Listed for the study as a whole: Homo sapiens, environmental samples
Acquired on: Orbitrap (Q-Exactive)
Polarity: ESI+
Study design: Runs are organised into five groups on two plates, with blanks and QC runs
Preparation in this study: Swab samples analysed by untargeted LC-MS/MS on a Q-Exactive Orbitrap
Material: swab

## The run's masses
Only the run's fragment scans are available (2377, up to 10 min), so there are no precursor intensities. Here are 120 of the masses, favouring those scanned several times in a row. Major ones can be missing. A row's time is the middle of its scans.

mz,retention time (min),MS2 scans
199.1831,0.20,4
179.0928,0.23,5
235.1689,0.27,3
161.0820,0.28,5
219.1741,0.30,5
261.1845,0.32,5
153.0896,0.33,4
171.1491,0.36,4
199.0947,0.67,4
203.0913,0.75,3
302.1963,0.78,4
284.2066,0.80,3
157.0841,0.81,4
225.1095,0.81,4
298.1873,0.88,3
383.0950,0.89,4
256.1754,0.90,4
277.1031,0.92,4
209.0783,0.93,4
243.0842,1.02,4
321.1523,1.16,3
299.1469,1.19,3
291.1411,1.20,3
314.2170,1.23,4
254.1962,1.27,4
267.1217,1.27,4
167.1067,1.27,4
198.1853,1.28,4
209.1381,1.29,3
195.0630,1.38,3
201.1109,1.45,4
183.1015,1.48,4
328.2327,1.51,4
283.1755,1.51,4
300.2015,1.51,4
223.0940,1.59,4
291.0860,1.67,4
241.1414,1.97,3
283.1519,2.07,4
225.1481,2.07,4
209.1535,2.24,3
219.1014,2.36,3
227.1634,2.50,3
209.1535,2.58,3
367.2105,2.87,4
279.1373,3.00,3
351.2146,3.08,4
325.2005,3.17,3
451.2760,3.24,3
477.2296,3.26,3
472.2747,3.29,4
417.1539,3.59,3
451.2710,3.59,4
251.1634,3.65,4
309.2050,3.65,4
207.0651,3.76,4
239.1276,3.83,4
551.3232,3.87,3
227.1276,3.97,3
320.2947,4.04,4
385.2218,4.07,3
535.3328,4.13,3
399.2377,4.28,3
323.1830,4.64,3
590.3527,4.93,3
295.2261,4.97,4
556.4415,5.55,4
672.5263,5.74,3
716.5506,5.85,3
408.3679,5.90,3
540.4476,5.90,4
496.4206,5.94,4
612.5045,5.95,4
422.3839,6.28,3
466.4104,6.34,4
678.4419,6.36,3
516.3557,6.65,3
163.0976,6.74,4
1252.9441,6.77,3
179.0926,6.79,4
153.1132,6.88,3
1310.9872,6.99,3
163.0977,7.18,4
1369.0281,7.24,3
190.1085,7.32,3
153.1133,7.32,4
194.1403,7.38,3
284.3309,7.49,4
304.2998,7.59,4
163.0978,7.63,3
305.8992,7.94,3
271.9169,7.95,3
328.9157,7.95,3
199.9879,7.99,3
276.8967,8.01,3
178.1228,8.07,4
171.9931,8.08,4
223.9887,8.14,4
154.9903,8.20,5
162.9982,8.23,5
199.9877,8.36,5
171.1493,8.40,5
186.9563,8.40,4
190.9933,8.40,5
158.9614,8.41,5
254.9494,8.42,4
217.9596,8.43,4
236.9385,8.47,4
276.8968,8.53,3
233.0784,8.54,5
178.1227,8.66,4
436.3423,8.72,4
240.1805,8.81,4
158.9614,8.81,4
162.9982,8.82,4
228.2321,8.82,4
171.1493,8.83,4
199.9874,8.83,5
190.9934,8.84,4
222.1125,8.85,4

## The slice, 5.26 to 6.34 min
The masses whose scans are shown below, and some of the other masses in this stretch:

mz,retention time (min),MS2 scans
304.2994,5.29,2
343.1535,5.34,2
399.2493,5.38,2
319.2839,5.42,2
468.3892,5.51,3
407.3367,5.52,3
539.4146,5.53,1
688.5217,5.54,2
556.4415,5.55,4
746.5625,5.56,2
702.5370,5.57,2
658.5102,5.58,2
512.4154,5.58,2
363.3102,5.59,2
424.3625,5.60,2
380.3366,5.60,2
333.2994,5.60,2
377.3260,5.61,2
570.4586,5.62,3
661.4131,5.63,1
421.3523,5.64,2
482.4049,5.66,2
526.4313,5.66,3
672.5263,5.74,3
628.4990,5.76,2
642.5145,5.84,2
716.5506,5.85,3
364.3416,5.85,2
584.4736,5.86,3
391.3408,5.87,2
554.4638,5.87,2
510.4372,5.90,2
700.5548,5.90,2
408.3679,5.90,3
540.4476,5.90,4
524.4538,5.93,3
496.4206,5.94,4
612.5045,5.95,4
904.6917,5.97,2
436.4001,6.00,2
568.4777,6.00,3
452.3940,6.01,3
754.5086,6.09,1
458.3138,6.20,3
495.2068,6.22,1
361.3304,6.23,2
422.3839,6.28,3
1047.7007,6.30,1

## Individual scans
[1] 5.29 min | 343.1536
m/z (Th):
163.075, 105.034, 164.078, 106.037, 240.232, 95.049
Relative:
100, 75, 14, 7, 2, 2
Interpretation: Tentatively Di(propylene glycol) dibenzoate, CC(COCC(C)OC(=O)c1ccccc1)OC(=O)c1ccccc1 (C20H22O5, [M+H]+). Confidence 0.61. Likely class: Benzene and substituted derivatives.
Structure candidates for C20H22O5 [M+H]+, most likely first: Di(propylene glycol) dibenzoate, CC(COCC(C)OC(=O)c1ccccc1)OC(=O)c1ccccc1 (0.61); 2-(2-benzoyloxypropoxy)propyl benzoate, CC(COC(=O)c1ccccc1)OCC(C)OC(=O)c1ccccc1 (0.11); 3-(3-benzoyloxypropoxy)propyl benzoate, O=C(OCCCOCCCOC(=O)c1ccccc1)c1ccccc1 (0.10); 2-(1-benzoyloxypropan-2-yloxy)propyl benzoate, CC(COC(=O)c1ccccc1)OC(C)COC(=O)c1ccccc1 (0.09); none of these (0.09)
Peaks: 163.075: C10H11O2+; 105.034: C7H5O+

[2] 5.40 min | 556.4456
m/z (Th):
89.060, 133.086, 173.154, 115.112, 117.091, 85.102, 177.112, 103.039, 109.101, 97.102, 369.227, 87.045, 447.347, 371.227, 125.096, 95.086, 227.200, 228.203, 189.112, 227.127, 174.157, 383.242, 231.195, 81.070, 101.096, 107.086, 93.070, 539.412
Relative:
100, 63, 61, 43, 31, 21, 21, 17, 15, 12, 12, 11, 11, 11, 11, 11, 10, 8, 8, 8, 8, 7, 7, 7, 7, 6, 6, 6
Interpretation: By mass alone: 133.086 C6H13O3+, 125.096 C8H13O+, 117.091 C6H13O2+, 115.112 C7H15O+, 109.101 C8H13+, 107.086 C8H11+, 103.039 C4H7O3+, 101.096 C6H13O+, 97.102 C7H13+, 95.086 C7H11+, 93.070 C7H9+, 89.060 C4H9O2+, 87.045 C4H7O2+, 85.102 C6H13+, 81.070 C6H9+. Often a marker: 133.086 (polyethylene glycol unit), 89.060 (polyethylene glycol unit); isomers are possible.

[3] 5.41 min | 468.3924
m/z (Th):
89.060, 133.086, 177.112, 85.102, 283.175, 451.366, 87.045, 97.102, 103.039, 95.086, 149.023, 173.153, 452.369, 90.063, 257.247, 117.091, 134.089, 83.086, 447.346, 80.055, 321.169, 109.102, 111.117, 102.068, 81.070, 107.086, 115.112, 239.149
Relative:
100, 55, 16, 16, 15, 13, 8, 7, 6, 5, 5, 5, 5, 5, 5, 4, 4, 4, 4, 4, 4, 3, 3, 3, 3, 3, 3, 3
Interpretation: Ion C24H54NO7+, likely [M+NH4]+ of C24H50O7; structure open. Confidence 0.79. Likely class: Organooxygen compounds.
Structure candidates for C24H50O7 [M+NH4]+, most likely first: Hexaethylene glycol monododecyl ether, CCCCCCCCCCCCOCCOCCOCCOCCOCCOCCO (0.38); CCCCCCCCCCC(C)OCCOCCOCCOCCOCCOCCO (in silico) (0.05); none of these (0.57)
Peaks: 283.175: C12H27O7+; 257.247: C16H33O2+; 173.153: C10H21O2+; 117.091: C6H13O2+; 103.039: C4H7O3+; 97.102: C7H13+; 95.086: C7H11+; 87.045: C4H7O2+; 85.102: C6H13+

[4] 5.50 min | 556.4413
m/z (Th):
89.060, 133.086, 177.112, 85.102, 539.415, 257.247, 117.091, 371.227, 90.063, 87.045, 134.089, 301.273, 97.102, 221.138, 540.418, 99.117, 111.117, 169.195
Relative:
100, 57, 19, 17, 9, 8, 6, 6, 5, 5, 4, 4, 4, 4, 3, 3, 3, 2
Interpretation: Tentatively Octaethylene glycol monododecyl ether, CCCCCCCCCCCCOCCOCCOCCOCCOCCOCCOCCOCCO or a related isomer (C28H58O9, [M+NH4]+). Confidence 0.58. Likely class: Organooxygen compounds.
Peaks: 539.415: C28H59O9+ (NH3 lost); 371.227: C16H35O9+; 301.273: C18H37O3+; 257.247: C16H33O2+; 177.112: C8H17O4+; 133.086: C6H13O3+; 117.091: C6H13O2+; 97.102: C7H13+; 89.060: C4H9O2+; 87.045: C4H7O2+; 85.102: C6H13+

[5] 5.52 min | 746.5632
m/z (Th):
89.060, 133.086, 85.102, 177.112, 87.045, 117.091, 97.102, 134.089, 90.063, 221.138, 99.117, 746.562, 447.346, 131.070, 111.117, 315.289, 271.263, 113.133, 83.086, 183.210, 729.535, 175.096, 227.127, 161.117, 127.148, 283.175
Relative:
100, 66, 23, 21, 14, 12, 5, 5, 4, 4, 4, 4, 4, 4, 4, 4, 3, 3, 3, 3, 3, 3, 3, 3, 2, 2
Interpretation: Tentatively CCCCCCCCCCCCCOCCOCCOCCOCCOCCOCCOCCOCCOCCOCCOCCOCCO or a related isomer (C37H76O13, [M+NH4]+). Confidence 0.51.
Structure candidates for C37H76O13 [M+NH4]+, most likely first: CCCCCCCCCCCCCOCCOCCOCCOCCOCCOCCOCCOCCOCCOCCOCCOCCO (0.37); CC(C)CCCCCCCCCCOCCOCCOCCOCCOCCOCCOCCOCCOCCOCCOCCOCCO (0.04); none of these (0.59)
Peaks: 746.562: C37H80NO13+ precursor; 221.138: C10H21O5+; 177.112: C8H17O4+; 133.086: C6H13O3+; 117.091: C6H13O2+; 99.117: C7H15+; 97.102: C7H13+; 89.060: C4H9O2+; 87.045: C4H7O2+; 85.102: C6H13+

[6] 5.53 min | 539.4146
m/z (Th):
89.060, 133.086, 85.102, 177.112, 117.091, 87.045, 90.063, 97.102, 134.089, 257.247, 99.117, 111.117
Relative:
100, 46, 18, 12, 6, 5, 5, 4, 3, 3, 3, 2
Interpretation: Comes out with scan 4, and together they fit one molecule, C28H58O9, as [M+NH4]+ there and [M+H]+ here. Likely Octaethylene glycol monododecyl ether, CCCCCCCCCCCCOCCOCCOCCOCCOCCOCCOCCOCCO or a close isomer (C28H58O9, [M+H]+). Confidence 0.76. Likely class: Organooxygen compounds.
Peaks: 177.112: C8H17O4+; 133.086: C6H13O3+; 117.091: C6H13O2+; 89.060: C4H9O2+; 87.045: C4H7O2+; 85.102: C6H13+

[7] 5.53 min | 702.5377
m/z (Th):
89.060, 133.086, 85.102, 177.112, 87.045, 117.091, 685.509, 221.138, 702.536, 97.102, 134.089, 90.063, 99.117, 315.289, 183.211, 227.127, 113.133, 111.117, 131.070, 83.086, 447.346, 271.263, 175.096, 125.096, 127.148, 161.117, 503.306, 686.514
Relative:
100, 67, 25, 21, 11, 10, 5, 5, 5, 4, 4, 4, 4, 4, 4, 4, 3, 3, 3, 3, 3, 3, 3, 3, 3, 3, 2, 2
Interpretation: Ion C35H76NO12+, likely [M+NH4]+ of C35H72O12; structure open. Confidence 0.80. Likely class: Organooxygen compounds.
Structure candidates for C35H72O12 [M+NH4]+, most likely first: CCCCCCCCCCCCCOCCOCCOCCOCCOCCOCCOCCOCCOCCOCCOCCO (0.47); CC(C)CCCCCCCCCCOCCOCCOCCOCCOCCOCCOCCOCCOCCOCCOCCO (0.04); none of these (0.49)
Peaks: 702.536: C35H76NO12+ precursor; 685.509: C35H73O12+ (NH3 lost); 221.138: C10H21O5+; 177.112: C8H17O4+; 133.086: C6H13O3+; 117.091: C6H13O2+; 97.102: C7H13+; 89.060: C4H9O2+; 87.045: C4H7O2+; 85.102: C6H13+

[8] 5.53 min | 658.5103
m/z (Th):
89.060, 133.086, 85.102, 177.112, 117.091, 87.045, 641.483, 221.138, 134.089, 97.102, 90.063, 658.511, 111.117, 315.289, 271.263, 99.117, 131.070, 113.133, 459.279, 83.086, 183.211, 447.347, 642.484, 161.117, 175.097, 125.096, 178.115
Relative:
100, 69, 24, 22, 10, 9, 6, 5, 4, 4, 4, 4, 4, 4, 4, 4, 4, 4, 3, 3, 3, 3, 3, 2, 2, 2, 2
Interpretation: Tentatively C13-Alcohol-10-ethoxylate, CCCCCCCCCCCCCOCCOCCOCCOCCOCCOCCOCCOCCOCCOCCO or a related isomer (C33H68O11, [M+NH4]+). Confidence 0.52. Likely class: Organooxygen compounds.
Structure candidates for C33H68O11 [M+NH4]+, most likely first: C13-Alcohol-10-ethoxylate, CCCCCCCCCCCCCOCCOCCOCCOCCOCCOCCOCCOCCOCCOCCO (0.41); CC(C)CCCCCCCCCCOCCOCCOCCOCCOCCOCCOCCOCCOCCOCCO (0.05); none of these (0.54)
Peaks: 658.511: C33H72NO11+ precursor; 641.483: C33H69O11+ (NH3 lost); 221.138: C10H21O5+; 177.112: C8H17O4+; 133.086: C6H13O3+; 117.091: C6H13O2+; 97.102: C7H13+; 89.060: C4H9O2+; 87.045: C4H7O2+; 85.102: C6H13+

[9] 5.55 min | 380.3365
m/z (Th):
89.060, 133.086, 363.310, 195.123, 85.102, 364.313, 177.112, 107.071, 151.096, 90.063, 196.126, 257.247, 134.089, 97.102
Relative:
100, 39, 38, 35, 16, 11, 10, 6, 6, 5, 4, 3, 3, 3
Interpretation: Likely 3,6,9,12-Tetraoxatetracosan-1-ol, CCCCCCCCCCCCOCCOCCOCCOCCO or a close isomer (C20H42O5, [M+NH4]+). Confidence 0.82. Likely class: Organooxygen compounds.
Peaks: 363.310: C20H43O5+ (NH3 lost); 195.123: C8H19O5+; 151.096: C6H15O4+; 107.071: C4H11O3+; 85.102: C6H13+

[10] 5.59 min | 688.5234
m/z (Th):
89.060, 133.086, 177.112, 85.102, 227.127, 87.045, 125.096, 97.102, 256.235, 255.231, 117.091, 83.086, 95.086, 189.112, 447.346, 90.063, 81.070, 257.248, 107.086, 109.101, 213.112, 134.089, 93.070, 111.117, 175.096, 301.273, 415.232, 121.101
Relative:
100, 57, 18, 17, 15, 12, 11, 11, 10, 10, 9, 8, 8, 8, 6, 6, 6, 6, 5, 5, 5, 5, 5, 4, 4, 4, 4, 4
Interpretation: By mass alone: 133.086 C6H13O3+, 125.096 C8H13O+, 117.091 C6H13O2+, 109.101 C8H13+, 107.086 C8H11+, 97.102 C7H13+, 95.086 C7H11+, 89.060 C4H9O2+, 87.045 C4H7O2+, 85.102 C6H13+, 83.086 C6H11+, 81.070 C6H9+. Often a marker: 133.086 (polyethylene glycol unit), 89.060 (polyethylene glycol unit); isomers are possible.

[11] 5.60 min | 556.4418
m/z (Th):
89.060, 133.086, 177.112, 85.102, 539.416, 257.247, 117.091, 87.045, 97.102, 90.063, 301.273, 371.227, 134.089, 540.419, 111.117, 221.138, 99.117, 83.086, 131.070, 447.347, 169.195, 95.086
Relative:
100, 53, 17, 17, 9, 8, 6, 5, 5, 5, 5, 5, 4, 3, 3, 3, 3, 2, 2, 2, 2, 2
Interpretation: Appears at about the same time as scan 6, and the two masses fit one molecule, C28H58O9, as [M+H]+ there and [M+NH4]+ here. Tentatively Octaethylene glycol monododecyl ether, CCCCCCCCCCCCOCCOCCOCCOCCOCCOCCOCCOCCO or a related isomer (C28H58O9, [M+NH4]+). Confidence 0.58. Likely class: Organooxygen compounds.
Peaks: 539.416: C28H59O9+ (NH3 lost); 371.227: C16H35O9+; 301.273: C18H37O3+; 257.247: C16H33O2+; 177.112: C8H17O4+; 133.086: C6H13O3+; 117.091: C6H13O2+; 97.102: C7H13+; 89.060: C4H9O2+; 87.045: C4H7O2+; 85.102: C6H13+

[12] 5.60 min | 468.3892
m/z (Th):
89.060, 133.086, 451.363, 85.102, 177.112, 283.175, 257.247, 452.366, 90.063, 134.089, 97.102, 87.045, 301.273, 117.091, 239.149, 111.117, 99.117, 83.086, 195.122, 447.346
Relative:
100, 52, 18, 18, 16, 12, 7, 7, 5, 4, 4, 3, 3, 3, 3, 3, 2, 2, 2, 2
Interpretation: Ion C24H54NO7+, likely [M+NH4]+ of C24H50O7; structure open. Confidence 0.81. Likely class: Organooxygen compounds.
Structure candidates for C24H50O7 [M+NH4]+, most likely first: Hexaethylene glycol monododecyl ether, CCCCCCCCCCCCOCCOCCOCCOCCOCCOCCO (0.38); CCCCCCCCCCC(C)OCCOCCOCCOCCOCCOCCO (in silico) (0.05); none of these (0.57)
Peaks: 451.363: C24H51O7+ (NH3 lost); 283.175: C12H27O7+; 257.247: C16H33O2+; 85.102: C6H13+

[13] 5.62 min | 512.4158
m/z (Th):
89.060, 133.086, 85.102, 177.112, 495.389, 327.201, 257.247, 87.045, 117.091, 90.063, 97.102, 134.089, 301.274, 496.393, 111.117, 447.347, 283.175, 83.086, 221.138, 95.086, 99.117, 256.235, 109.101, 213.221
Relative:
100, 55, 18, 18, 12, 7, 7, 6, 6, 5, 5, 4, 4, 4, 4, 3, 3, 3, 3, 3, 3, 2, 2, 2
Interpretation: Tentatively Dodecylheptaglycol, CCCCCCCCCCCCOCCOCCOCCOCCOCCOCCOCCO or a related isomer (C26H54O8, [M+NH4]+). Confidence 0.70. Likely class: Organooxygen compounds.
Peaks: 495.389: C26H55O8+ (NH3 lost); 327.201: C14H31O8+; 257.247: C16H33O2+; 177.112: C8H17O4+; 133.086: C6H13O3+; 117.091: C6H13O2+; 97.102: C7H13+; 89.060: C4H9O2+; 87.045: C4H7O2+; 85.102: C6H13+

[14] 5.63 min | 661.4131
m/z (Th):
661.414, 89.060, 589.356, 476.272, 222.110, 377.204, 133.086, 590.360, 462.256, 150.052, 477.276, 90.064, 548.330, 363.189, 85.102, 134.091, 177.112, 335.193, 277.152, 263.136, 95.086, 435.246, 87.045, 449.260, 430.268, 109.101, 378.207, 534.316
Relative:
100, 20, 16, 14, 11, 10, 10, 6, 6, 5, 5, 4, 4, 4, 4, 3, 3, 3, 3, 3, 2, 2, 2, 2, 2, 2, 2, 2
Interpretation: Ion C33H58N4NaO8+, likely [M+Na]+ of C33H58N4O8; structure open. Confidence 0.78. Likely class: Peptidomimetics.
Structure candidates for C33H58N4O8 [M+Na]+, most likely first: Sporidesmolide-I, CC(C)CC1N=C(O)C(C(C)C)N=C(O)C(C(C)C)OC(=O)C(CC(C)C)N(C)C(=O)C(C(C)C)N=C(O)C(C(C)C)OC1=O (0.15); CC(C)CC1NC(=O)C(C(C)C)NC(=O)CC(C)COC(=O)C(CC(C)C)N(C)C(=O)C(C(C)C)NC(=O)C(C(C)C)OC1=O (0.14); none of these (0.71)
Peaks: 661.414: C33H58N4NaO8+ precursor; 589.356: C29H50N4NaO7+ (C4H8O lost); 548.330: C27H47N3NaO7+; 476.272: C23H39N3NaO6+; 462.256: C22H37N3NaO6+; 430.268: C22H37N3NaO4+; 222.110: C10H17NNaO3+; 150.052: C6H9NNaO2+; 109.101: C8H13+; 95.086: C7H11+; 87.045: C4H7O2+; 85.102: C6H13+

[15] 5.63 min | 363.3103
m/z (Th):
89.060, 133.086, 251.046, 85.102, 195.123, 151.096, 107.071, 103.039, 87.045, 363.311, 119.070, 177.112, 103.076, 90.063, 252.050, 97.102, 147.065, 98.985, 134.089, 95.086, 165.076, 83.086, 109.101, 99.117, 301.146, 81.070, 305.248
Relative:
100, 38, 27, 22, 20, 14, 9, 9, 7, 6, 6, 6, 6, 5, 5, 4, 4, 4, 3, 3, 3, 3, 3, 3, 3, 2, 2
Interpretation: Comes out with scan 9, and the two masses fit one molecule, C20H42O5, as [M+NH4]+ there and [M+H]+ here. Tentatively 3,6,9,12-Tetraoxatetracosan-1-ol, CCCCCCCCCCCCOCCOCCOCCOCCO or a related isomer (C20H42O5, [M+H]+). Confidence 0.56. Likely class: Organooxygen compounds.
Structure candidates for C20H42O5 [M+H]+, most likely first: 3,6,9,12-Tetraoxatetracosan-1-ol, CCCCCCCCCCCCOCCOCCOCCOCCO (0.29); 2-[2-[2-[2-(3-methylundecoxy)ethoxy]ethoxy]ethoxy]ethanol, CCCCCCCCC(C)CCOCCOCCOCCOCCO (0.03); none of these (0.68)
Peaks: 363.311: C20H43O5+ precursor; 195.123: C8H19O5+; 151.096: C6H15O4+; 119.070: C5H11O3+; 107.071: C4H11O3+; 103.076: C5H11O2+; 103.039: C4H7O3+; 97.102: C7H13+; 87.045: C4H7O2+; 85.102: C6H13+

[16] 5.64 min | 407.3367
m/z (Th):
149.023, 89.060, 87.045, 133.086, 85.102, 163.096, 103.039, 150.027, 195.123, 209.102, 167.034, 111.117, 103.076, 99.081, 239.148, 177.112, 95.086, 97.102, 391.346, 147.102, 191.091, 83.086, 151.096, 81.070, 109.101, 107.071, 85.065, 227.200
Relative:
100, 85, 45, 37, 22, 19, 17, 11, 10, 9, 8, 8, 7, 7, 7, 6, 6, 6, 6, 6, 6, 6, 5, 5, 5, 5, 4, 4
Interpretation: Ion C22H47O6+, likely [M+H]+ of C22H46O6; structure open. Confidence 0.95. Likely class: Organooxygen compounds.
Structure candidates for C22H46O6 [M+H]+, most likely first: Laureth-5, CCCCCCCCCCCCOCCOCCOCCOCCOCCO (0.10); none of these (0.90)
Peaks: 239.148: C10H23O6+; 209.102: C8H17O6+; 195.123: C8H19O5+; 191.091: C8H15O5+; 163.096: C7H15O4+; 151.096: C6H15O4+; 147.102: C7H15O3+; 111.117: C8H15+; 109.101: C8H13+; 107.071: C4H11O3+; 103.076: C5H11O2+; 103.039: C4H7O3+; 99.081: C6H11O+; 97.102: C7H13+; 95.086: C7H11+; 87.045: C4H7O2+; 85.102: C6H13+; 85.065: C5H9O+; 83.086: C6H11+; 81.070: C6H9+

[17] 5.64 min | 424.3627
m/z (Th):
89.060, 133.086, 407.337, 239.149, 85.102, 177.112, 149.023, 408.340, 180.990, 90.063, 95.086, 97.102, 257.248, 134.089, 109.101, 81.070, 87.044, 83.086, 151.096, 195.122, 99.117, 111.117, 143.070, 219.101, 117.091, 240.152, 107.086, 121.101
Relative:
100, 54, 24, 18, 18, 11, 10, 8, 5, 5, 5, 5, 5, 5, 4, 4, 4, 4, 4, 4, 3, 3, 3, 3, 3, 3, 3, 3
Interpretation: Appears at about the same time as scan 16, and together they fit one molecule, C22H46O6, as [M+H]+ there and [M+NH4]+ here. Likely Laureth-5, CCCCCCCCCCCCOCCOCCOCCOCCOCCO or a close isomer (C22H46O6, [M+NH4]+). Confidence 0.72. Likely class: Organooxygen compounds.
Peaks: 407.337: C22H47O6+ (NH3 lost); 239.149: C10H23O6+; 109.101: C8H13+; 97.102: C7H13+; 95.086: C7H11+; 85.102: C6H13+; 81.070: C6H9+

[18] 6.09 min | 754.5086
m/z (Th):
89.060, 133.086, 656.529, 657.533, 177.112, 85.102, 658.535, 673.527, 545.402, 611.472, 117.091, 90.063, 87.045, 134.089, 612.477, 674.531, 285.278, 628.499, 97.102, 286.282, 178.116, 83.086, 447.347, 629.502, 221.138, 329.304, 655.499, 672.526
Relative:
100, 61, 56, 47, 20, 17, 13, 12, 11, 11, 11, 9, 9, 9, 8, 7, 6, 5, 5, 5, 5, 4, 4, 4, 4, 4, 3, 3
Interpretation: Best ion formula, uncertain: C41H72NO11+. Confidence 0.83.
Peaks: 611.472: C32H67O10+; 545.402: C30H57O8+; 285.278: C18H37O2+; 117.091: C6H13O2+; 97.102: C7H13+; 87.045: C4H7O2+; 85.102: C6H13+; 83.086: C6H11+

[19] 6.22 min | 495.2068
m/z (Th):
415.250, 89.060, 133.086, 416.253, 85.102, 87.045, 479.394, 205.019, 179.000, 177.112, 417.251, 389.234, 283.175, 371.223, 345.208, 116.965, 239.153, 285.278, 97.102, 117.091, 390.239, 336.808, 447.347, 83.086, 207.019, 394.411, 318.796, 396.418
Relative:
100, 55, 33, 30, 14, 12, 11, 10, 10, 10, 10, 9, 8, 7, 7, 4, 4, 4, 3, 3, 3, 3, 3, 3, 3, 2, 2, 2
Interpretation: Best ion formula, uncertain: C22H39O8S2+. Confidence 0.59.
Peaks: 415.250: C22H39O5S+ (SO3 lost); 389.234: C20H37O5S+; 371.223: C20H35O4S+; 345.208: C18H33O4S+; 283.175: C12H27O7+; 177.112: C8H17O4+; 133.086: C6H13O3+; 116.965: C3HO3S+; 89.060: C4H9O2+; 87.045: C4H7O2+; 85.102: C6H13+

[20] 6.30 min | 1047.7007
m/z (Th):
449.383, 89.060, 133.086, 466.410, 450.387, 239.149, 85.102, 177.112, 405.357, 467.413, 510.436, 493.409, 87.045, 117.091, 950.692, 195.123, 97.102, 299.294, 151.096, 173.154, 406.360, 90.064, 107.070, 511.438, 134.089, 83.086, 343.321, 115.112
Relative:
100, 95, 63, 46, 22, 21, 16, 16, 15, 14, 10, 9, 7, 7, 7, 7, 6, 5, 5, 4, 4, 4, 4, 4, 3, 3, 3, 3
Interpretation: By mass alone: 133.086 C6H13O3+, 117.091 C6H13O2+, 97.102 C7H13+, 89.060 C4H9O2+, 87.045 C4H7O2+, 85.102 C6H13+. Often a marker: 133.086 (polyethylene glycol unit), 89.060 (polyethylene glycol unit); isomers are possible.

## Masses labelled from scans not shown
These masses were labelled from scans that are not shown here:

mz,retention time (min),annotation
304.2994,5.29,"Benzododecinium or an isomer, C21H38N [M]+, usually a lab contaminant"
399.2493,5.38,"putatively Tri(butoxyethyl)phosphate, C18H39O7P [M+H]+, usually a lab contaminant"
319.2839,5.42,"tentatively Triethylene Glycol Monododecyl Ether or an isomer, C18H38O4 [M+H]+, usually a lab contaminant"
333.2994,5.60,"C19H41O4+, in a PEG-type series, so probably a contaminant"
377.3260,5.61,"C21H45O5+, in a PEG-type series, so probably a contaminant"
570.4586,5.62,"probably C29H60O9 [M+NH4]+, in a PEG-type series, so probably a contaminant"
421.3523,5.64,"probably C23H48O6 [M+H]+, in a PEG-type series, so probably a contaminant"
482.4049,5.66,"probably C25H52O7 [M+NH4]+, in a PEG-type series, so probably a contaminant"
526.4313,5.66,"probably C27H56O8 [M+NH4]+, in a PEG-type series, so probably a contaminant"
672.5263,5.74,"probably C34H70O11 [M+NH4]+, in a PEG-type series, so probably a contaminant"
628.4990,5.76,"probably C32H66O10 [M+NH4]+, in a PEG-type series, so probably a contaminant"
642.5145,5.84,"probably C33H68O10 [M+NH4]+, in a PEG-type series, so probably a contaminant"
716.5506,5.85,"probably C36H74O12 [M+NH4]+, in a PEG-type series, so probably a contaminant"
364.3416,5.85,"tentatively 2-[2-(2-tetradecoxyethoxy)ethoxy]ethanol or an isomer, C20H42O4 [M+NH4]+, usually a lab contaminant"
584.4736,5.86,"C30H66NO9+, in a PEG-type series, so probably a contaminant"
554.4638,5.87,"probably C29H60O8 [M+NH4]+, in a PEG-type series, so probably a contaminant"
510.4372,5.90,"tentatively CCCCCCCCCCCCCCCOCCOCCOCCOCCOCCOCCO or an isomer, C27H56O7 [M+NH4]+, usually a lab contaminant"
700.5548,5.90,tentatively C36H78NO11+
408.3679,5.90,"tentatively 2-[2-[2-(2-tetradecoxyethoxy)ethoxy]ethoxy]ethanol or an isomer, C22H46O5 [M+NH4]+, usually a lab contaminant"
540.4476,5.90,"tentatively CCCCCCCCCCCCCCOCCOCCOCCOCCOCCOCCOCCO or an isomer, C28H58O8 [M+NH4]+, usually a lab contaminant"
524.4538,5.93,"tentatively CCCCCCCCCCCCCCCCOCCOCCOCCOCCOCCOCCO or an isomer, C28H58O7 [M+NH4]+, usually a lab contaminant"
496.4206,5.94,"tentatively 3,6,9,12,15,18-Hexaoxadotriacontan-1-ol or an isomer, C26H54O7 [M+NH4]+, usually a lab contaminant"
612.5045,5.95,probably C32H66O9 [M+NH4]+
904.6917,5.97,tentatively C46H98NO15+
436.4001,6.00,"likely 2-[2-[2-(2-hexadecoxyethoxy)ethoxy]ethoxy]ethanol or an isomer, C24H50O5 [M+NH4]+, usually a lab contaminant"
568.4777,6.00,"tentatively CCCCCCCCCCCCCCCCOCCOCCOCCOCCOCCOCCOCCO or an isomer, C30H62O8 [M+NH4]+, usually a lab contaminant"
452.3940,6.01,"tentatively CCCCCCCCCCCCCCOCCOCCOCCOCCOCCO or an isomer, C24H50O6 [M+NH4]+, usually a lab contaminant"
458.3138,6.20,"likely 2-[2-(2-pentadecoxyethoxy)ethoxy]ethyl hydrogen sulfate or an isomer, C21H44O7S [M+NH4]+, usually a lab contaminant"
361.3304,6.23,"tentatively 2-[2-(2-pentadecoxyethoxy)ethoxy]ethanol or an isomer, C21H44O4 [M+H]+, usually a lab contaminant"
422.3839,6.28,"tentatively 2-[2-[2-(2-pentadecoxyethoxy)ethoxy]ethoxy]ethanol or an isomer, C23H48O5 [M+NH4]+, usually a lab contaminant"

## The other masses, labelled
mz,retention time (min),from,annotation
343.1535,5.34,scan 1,"tentatively Di(propylene glycol) dibenzoate, C20H22O5 [M+H]+, usually a lab contaminant"
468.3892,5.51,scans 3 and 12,"probably C24H50O7 [M+NH4]+, in a PEG-type series, so probably a contaminant"
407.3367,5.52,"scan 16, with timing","probably [M+H]+ of the molecule that gives 424.3625 (likely Laureth-5 or an isomer), usually a lab contaminant"
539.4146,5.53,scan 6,"likely Octaethylene glycol monododecyl ether or an isomer, C28H58O9 [M+H]+, usually a lab contaminant"
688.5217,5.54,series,"likely a PEG-type polymer or detergent, one of a series with steps of C2H4O"
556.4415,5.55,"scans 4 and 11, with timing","probably [M+NH4]+ of the molecule that gives 539.4146 (likely Octaethylene glycol monododecyl ether or an isomer), usually a lab contaminant"
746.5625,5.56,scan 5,"tentatively CCCCCCCCCCCCCOCCOCCOCCOCCOCCOCCOCCOCCOCCOCCOCCOCCO or an isomer, C37H76O13 [M+NH4]+, usually a lab contaminant"
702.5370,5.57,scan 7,probably C35H72O12 [M+NH4]+
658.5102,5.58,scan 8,"tentatively C13-Alcohol-10-ethoxylate or an isomer, C33H68O11 [M+NH4]+, usually a lab contaminant"
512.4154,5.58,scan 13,"tentatively Dodecylheptaglycol or an isomer, C26H54O8 [M+NH4]+, usually a lab contaminant"
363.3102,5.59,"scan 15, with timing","probably [M+H]+ of the molecule that gives 380.3366 (likely 3,6,9,12-Tetraoxatetracosan-1-ol or an isomer), usually a lab contaminant"
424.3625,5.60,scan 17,"likely Laureth-5 or an isomer, C22H46O6 [M+NH4]+, usually a lab contaminant"
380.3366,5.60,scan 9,"likely 3,6,9,12-Tetraoxatetracosan-1-ol or an isomer, C20H42O5 [M+NH4]+, usually a lab contaminant"
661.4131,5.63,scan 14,probably C33H58N4O8 [M+Na]+
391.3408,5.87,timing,"probably [M+H]+ of the molecule that gives 408.3679 (C22H46O5), usually a lab contaminant"
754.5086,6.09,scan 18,tentatively C41H72NO11+
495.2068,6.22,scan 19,tentatively C22H39O8S2+
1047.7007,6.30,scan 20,unknown

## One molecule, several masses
- At 5.53 min, 2 masses probably come from one molecule, likely Octaethylene glycol monododecyl ether or an isomer (C28H58O9), usually a lab contaminant: 539.4146 [M+H]+ and 556.4415 [M+NH4]+.
- At 5.60 min, 2 masses probably come from one molecule, likely Laureth-5 or an isomer (C22H46O6), usually a lab contaminant: 424.3625 [M+NH4]+ and 407.3367 [M+H]+.
- At 5.60 min, 2 masses probably come from one molecule, likely 3,6,9,12-Tetraoxatetracosan-1-ol or an isomer (C20H42O5), usually a lab contaminant: 380.3366 [M+NH4]+ and 363.3102 [M+H]+.
- At 5.90 min, 2 masses probably come from one molecule, tentatively 2-[2-[2-(2-tetradecoxyethoxy)ethoxy]ethoxy]ethanol or an isomer (C22H46O5), usually a lab contaminant: 408.3679 [M+NH4]+ and 391.3408 [M+H]+.